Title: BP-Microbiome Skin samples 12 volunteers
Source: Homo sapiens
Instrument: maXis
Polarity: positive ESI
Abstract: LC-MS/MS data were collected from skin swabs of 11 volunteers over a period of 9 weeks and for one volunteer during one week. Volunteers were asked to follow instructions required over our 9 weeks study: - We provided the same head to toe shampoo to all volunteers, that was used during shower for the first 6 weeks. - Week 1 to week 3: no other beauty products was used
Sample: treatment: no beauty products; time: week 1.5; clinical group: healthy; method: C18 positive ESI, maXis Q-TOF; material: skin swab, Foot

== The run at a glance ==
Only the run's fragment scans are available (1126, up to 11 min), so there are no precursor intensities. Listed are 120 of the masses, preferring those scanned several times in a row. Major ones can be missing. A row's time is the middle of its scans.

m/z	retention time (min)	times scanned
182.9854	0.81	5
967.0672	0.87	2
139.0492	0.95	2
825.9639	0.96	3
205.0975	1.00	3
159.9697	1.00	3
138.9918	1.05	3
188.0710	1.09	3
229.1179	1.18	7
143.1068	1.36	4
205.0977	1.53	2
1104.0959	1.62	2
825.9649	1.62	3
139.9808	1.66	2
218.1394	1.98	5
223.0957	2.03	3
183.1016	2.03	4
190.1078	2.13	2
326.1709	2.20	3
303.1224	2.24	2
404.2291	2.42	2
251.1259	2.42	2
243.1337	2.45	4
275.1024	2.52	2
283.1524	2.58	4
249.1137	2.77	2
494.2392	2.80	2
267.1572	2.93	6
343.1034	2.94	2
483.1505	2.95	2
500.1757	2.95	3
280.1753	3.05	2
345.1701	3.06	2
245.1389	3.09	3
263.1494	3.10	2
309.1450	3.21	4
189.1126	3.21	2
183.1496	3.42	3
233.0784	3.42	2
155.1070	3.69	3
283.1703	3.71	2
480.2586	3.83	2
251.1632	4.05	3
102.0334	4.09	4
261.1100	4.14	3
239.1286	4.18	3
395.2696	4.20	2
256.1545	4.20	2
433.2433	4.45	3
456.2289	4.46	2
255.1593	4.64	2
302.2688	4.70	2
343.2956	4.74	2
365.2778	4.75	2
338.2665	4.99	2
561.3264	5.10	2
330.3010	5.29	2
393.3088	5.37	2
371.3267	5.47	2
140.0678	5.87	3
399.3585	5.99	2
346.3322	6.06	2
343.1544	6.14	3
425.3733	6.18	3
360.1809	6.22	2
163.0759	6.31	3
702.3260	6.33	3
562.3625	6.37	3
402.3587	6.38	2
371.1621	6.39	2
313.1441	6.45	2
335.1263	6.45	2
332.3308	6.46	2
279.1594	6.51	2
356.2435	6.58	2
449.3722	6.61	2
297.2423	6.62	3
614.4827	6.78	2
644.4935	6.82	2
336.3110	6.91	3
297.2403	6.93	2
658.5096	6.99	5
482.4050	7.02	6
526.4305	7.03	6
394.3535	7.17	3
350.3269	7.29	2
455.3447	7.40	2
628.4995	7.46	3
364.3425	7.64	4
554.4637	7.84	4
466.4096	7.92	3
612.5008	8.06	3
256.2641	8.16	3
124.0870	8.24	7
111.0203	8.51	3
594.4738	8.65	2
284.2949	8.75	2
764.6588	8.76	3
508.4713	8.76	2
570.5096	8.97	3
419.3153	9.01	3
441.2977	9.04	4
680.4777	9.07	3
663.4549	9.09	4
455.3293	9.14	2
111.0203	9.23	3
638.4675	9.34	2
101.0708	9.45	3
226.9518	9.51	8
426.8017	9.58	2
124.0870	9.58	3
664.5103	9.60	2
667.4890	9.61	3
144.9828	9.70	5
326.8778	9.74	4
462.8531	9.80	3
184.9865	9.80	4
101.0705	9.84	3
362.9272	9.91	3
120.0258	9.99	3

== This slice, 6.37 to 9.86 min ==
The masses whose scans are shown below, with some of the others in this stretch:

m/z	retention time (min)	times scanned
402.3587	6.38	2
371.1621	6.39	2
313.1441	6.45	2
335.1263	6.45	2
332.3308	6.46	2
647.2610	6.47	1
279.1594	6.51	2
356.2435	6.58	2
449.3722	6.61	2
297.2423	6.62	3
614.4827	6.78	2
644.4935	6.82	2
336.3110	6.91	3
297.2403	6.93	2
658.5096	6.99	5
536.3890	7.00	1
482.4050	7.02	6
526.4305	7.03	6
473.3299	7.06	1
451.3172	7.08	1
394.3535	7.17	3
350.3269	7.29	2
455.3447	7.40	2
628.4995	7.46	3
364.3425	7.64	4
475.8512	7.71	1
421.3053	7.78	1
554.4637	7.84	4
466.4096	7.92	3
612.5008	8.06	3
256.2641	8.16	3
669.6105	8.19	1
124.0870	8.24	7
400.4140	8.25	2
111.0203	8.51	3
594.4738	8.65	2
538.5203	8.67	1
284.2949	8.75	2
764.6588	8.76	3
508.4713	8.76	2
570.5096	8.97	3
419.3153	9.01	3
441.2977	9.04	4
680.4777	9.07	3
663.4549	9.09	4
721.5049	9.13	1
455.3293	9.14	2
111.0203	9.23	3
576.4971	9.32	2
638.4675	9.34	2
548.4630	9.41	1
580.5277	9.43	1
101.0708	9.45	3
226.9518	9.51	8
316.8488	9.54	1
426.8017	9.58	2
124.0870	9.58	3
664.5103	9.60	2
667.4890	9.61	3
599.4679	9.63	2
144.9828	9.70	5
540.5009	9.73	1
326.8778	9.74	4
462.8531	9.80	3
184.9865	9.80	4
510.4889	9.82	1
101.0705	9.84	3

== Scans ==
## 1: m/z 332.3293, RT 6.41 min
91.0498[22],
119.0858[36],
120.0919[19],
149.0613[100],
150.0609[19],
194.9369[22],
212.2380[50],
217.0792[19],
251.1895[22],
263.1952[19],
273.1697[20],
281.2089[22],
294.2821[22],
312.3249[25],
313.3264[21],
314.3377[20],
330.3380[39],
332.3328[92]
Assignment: Composition C23H42N+; not identified further. A better scan would help confirm this. Much of the strong signal is not assigned to this ion.

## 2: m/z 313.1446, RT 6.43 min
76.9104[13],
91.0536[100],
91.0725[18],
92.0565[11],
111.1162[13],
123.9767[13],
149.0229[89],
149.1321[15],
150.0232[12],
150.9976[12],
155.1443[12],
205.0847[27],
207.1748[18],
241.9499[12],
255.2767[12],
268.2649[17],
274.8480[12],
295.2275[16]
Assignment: [M+H]+ of C19H20O4; a weak lead is Benzyl butyl phthalate, CCCCOC(=O)c1ccccc1C(=O)OCc1ccccc1 or something close to it.

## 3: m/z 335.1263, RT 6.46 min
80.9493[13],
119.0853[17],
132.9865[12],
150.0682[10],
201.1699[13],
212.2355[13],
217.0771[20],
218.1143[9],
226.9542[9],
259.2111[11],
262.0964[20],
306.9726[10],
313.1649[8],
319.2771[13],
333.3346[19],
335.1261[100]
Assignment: Comes out with scan 2, and the two masses fit one molecule, C19H20O4, as [M+H]+ there and [M+Na]+ here. That would make the ion C19H20NaO4+.

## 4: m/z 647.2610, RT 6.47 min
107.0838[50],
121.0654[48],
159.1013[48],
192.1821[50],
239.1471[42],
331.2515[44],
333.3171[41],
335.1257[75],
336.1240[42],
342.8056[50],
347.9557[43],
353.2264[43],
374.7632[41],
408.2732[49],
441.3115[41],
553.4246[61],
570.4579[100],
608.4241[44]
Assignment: Appears at about the same time as scan 2, and together they fit one molecule, C19H20O4, as [M+H]+ there and [2M+Na]+ here. The ion is then C38H40NaO8+.

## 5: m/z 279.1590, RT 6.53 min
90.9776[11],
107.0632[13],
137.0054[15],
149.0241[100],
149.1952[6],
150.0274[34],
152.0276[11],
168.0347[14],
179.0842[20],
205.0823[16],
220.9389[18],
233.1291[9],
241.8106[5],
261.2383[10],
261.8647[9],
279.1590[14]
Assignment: [M+H]+ of C16H22O4; a weak lead is Dibutyl phthalate, CCCCOC(=O)c1ccccc1C(=O)OCCCC or something close to it.

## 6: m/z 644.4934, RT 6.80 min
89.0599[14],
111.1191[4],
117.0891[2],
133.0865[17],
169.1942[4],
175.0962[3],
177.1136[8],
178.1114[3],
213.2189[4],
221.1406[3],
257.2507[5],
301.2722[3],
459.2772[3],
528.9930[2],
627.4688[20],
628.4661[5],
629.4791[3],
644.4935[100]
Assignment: Composition C32H70NO11+; not identified further.

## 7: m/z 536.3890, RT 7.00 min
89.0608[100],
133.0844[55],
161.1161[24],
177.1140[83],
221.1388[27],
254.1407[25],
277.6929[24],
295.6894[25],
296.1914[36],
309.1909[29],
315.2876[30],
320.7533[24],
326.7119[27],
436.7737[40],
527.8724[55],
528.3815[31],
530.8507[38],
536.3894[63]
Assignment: By mass alone: 89.0608 C4H9O2+. Possible markers: 89.0608 (polyethylene glycol unit).

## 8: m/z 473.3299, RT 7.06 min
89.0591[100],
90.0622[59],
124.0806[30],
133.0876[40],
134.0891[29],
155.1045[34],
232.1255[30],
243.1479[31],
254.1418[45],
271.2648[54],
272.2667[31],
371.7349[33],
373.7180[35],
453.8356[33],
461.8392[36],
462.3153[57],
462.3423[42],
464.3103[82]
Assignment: By mass alone: 89.0591 C4H9O2+. Possible markers: 89.0591 (polyethylene glycol unit).

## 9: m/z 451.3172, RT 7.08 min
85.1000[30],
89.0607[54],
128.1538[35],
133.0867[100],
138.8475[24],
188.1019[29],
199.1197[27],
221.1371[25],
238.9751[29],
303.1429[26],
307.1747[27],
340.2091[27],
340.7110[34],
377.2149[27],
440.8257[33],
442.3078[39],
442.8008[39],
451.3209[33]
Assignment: Composition C25H48KO4+; not identified further. Another ion of the same compound would help confirm this. Much of the strong signal is not assigned to this ion.

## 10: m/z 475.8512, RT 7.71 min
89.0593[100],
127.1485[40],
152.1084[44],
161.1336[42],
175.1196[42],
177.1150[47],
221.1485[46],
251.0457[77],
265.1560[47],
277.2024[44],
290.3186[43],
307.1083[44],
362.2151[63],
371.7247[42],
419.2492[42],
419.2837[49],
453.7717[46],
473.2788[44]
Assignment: By mass alone: 127.1485 C9H19+, 89.0593 C4H9O2+. Possible markers: 89.0593 (polyethylene glycol unit).

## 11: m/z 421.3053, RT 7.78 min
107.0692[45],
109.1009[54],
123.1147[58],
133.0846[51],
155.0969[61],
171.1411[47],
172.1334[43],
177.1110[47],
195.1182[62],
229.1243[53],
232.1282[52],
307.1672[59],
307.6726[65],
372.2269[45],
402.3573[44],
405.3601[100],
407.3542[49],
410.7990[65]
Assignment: By mass alone: 107.0692 C4H11O3+.

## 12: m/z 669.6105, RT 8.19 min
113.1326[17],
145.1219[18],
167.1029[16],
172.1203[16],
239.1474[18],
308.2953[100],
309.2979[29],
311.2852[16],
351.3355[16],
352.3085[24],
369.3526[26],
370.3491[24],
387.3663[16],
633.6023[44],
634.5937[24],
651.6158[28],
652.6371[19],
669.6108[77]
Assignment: By mass alone: 113.1326 C8H17+.

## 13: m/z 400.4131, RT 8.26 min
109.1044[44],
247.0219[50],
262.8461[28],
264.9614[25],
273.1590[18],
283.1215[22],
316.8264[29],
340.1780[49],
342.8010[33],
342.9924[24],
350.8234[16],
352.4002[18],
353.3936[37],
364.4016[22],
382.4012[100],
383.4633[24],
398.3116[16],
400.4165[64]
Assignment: Precursor loses H2O to 382.4012. Best ion formula, uncertain: C25H54NO2+. A better scan would help confirm this. Much of the strong signal is not assigned to this ion.

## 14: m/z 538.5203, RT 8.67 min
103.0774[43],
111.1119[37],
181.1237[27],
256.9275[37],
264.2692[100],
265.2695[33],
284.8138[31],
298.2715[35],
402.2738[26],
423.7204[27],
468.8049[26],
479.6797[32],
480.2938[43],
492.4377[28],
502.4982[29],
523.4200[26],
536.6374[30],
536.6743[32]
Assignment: Precursor loses 2 H2O to 502.4982. Best ion formula, uncertain: C34H68NO3+. Much of the strong signal is not assigned to this ion.

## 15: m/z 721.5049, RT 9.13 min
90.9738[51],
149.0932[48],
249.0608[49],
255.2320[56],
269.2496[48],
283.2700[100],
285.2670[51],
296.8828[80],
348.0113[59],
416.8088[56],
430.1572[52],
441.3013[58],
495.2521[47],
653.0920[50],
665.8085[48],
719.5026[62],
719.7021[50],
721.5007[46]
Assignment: Best ion formula, uncertain: C44H70N2O4P+. Another ion of the same compound would help confirm this.

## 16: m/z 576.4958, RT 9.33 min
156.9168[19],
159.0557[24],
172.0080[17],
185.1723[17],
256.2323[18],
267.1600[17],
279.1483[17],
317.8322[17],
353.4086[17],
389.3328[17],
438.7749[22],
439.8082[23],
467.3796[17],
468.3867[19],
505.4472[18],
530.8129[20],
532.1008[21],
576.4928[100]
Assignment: Best ion formula, uncertain: C34H67NNaO4+. Another ion of the same compound would help confirm this. Much of the strong signal is not assigned to this ion.

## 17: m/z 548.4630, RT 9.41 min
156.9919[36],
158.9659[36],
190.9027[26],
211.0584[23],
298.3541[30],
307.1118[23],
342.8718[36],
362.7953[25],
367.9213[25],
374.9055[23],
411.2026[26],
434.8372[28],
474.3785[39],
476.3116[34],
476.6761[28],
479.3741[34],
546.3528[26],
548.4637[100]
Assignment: Best ion formula, uncertain: C32H63NNaO4+. Another ion of the same compound would help confirm this. Much of the strong signal is not assigned to this ion.

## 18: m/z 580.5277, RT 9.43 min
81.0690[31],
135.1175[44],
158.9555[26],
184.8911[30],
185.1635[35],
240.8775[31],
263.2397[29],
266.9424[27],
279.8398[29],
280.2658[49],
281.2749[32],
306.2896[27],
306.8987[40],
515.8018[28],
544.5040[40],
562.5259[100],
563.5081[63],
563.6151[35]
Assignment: Precursor loses 2 H2O to 544.5040. By mass alone: 135.1175 C10H15+.

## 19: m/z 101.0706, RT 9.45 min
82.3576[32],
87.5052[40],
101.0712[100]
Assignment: Best ion formula, uncertain: C4H9N2O+. A better scan would help confirm this.

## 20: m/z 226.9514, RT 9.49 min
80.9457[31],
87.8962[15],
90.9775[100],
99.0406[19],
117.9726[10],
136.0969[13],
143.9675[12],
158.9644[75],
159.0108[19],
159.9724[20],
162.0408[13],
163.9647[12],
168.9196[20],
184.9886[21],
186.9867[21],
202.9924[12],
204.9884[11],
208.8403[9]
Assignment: Reads as salt cluster ion. A better scan would help confirm this.

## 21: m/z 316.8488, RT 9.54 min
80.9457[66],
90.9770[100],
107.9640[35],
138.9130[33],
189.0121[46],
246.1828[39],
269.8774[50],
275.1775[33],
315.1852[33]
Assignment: Reads as inorganic or metal-containing ion. A better scan would help confirm this.

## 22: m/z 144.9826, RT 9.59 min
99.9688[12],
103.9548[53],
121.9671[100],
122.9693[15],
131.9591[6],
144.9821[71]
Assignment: Reads as inorganic or metal-containing ion.

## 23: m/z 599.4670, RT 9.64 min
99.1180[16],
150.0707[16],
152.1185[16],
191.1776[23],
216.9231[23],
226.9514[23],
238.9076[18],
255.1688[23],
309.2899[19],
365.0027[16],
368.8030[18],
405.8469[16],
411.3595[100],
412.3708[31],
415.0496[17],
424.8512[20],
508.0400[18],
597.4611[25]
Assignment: Best ion formula, uncertain: C38H63O5+. Much of the strong signal is not assigned to this ion.

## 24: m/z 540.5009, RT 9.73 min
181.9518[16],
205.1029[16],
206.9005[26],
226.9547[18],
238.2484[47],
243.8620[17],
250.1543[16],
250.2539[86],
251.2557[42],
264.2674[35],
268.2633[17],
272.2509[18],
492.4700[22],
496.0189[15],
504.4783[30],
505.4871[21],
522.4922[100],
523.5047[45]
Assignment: Precursor loses H2O to 522.4922, 2 H2O to 504.4783. Best ion formula, uncertain: C33H66NO4+. Much of the strong signal is not assigned to this ion.

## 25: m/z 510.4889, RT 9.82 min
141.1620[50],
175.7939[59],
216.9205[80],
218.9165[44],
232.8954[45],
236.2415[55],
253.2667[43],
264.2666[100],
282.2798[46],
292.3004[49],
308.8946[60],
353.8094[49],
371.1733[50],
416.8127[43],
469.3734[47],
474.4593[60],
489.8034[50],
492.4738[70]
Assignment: Level 3: Cer 32:1;O2 | C32H63NO3 | [M+H]+.

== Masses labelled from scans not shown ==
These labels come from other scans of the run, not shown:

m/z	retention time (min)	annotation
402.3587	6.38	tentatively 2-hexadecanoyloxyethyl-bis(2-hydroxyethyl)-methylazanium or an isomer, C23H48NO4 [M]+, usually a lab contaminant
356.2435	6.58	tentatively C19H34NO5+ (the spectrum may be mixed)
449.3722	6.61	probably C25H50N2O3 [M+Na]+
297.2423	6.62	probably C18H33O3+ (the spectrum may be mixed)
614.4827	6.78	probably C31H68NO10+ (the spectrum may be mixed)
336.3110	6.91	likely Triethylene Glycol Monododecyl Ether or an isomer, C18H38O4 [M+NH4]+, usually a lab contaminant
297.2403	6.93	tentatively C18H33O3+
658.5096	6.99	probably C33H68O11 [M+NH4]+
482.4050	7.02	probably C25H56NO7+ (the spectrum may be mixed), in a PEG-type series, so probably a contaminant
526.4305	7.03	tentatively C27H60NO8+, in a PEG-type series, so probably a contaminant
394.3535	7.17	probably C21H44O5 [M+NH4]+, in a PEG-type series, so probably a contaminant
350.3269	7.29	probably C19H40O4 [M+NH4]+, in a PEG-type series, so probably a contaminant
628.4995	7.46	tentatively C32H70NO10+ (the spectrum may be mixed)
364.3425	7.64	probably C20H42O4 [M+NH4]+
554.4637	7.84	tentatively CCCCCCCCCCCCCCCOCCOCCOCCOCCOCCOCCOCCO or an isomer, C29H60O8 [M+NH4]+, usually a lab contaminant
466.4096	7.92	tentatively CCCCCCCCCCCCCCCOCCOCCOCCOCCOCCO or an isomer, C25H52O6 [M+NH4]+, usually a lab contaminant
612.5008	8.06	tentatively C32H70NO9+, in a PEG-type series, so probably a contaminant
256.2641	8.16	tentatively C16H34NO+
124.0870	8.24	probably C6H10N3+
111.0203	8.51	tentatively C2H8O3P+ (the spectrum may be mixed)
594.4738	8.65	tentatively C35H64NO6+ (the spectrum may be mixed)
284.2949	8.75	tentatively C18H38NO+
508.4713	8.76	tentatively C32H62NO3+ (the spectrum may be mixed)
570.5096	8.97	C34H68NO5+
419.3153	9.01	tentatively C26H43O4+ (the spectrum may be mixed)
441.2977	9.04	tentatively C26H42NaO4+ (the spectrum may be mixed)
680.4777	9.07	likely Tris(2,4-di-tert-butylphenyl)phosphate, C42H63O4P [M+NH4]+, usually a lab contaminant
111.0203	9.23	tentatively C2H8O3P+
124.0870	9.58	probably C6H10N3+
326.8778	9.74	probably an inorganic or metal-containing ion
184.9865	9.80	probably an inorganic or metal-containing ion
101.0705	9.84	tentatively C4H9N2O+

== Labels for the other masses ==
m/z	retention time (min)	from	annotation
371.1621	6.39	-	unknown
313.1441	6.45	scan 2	tentatively Benzyl butyl phthalate or an isomer, C19H20O4 [M+H]+, usually a lab contaminant
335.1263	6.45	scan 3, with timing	probably [M+Na]+ of the molecule that gives 313.1441 (tentatively Benzyl butyl phthalate or an isomer), usually a lab contaminant
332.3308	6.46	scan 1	probably C23H42N+ (the spectrum may be mixed)
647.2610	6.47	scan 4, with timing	probably [2M+Na]+ of the molecule that gives 313.1441 (tentatively Benzyl butyl phthalate or an isomer), usually a lab contaminant
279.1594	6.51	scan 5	tentatively Dibutyl phthalate or an isomer, C16H22O4 [M+H]+, usually a lab contaminant
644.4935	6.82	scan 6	C32H70NO11+
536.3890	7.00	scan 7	unknown
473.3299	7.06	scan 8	unknown
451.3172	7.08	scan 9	probably C25H48KO4+ (the spectrum may be mixed)
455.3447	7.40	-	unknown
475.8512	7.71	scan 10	unknown
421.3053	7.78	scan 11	unknown
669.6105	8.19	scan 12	unknown
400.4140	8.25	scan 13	tentatively C25H54NO2+ (the spectrum may be mixed)
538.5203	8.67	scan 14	tentatively C34H68NO3+ (the spectrum may be mixed)
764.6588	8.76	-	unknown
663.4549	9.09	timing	probably [M+H]+ of the molecule that gives 680.4777 (likely Tris(2,4-di-tert-butylphenyl)phosphate), usually a lab contaminant
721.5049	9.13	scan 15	tentatively C44H70N2O4P+
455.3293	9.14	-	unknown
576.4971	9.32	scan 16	tentatively C34H67NNaO4+ (the spectrum may be mixed)
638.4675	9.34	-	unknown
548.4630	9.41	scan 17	tentatively C32H63NNaO4+ (the spectrum may be mixed)
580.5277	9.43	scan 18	unknown
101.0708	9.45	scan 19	tentatively C4H9N2O+
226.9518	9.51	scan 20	probably a salt cluster ion
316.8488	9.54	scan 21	probably an inorganic or metal-containing ion
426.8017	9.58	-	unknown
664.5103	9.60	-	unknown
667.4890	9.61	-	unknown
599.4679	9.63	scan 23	tentatively C38H63O5+ (the spectrum may be mixed)
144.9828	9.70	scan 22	probably an inorganic or metal-containing ion
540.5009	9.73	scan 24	tentatively C33H66NO4+ (the spectrum may be mixed)
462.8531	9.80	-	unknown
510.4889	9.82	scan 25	Cer 32:1;O2, C32H63NO3 [M+H]+

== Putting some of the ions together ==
- At 6.45 min, 3 masses probably come from one molecule, tentatively Benzyl butyl phthalate or an isomer (C19H20O4), usually a lab contaminant: 313.1441 [M+H]+, 335.1263 [M+Na]+ and 647.2610 [2M+Na]+.
- At 9.07 min, 2 masses probably come from one molecule, likely Tris(2,4-di-tert-butylphenyl)phosphate (C42H63O4P), usually a lab contaminant: 680.4777 [M+NH4]+ and 663.4549 [M+H]+.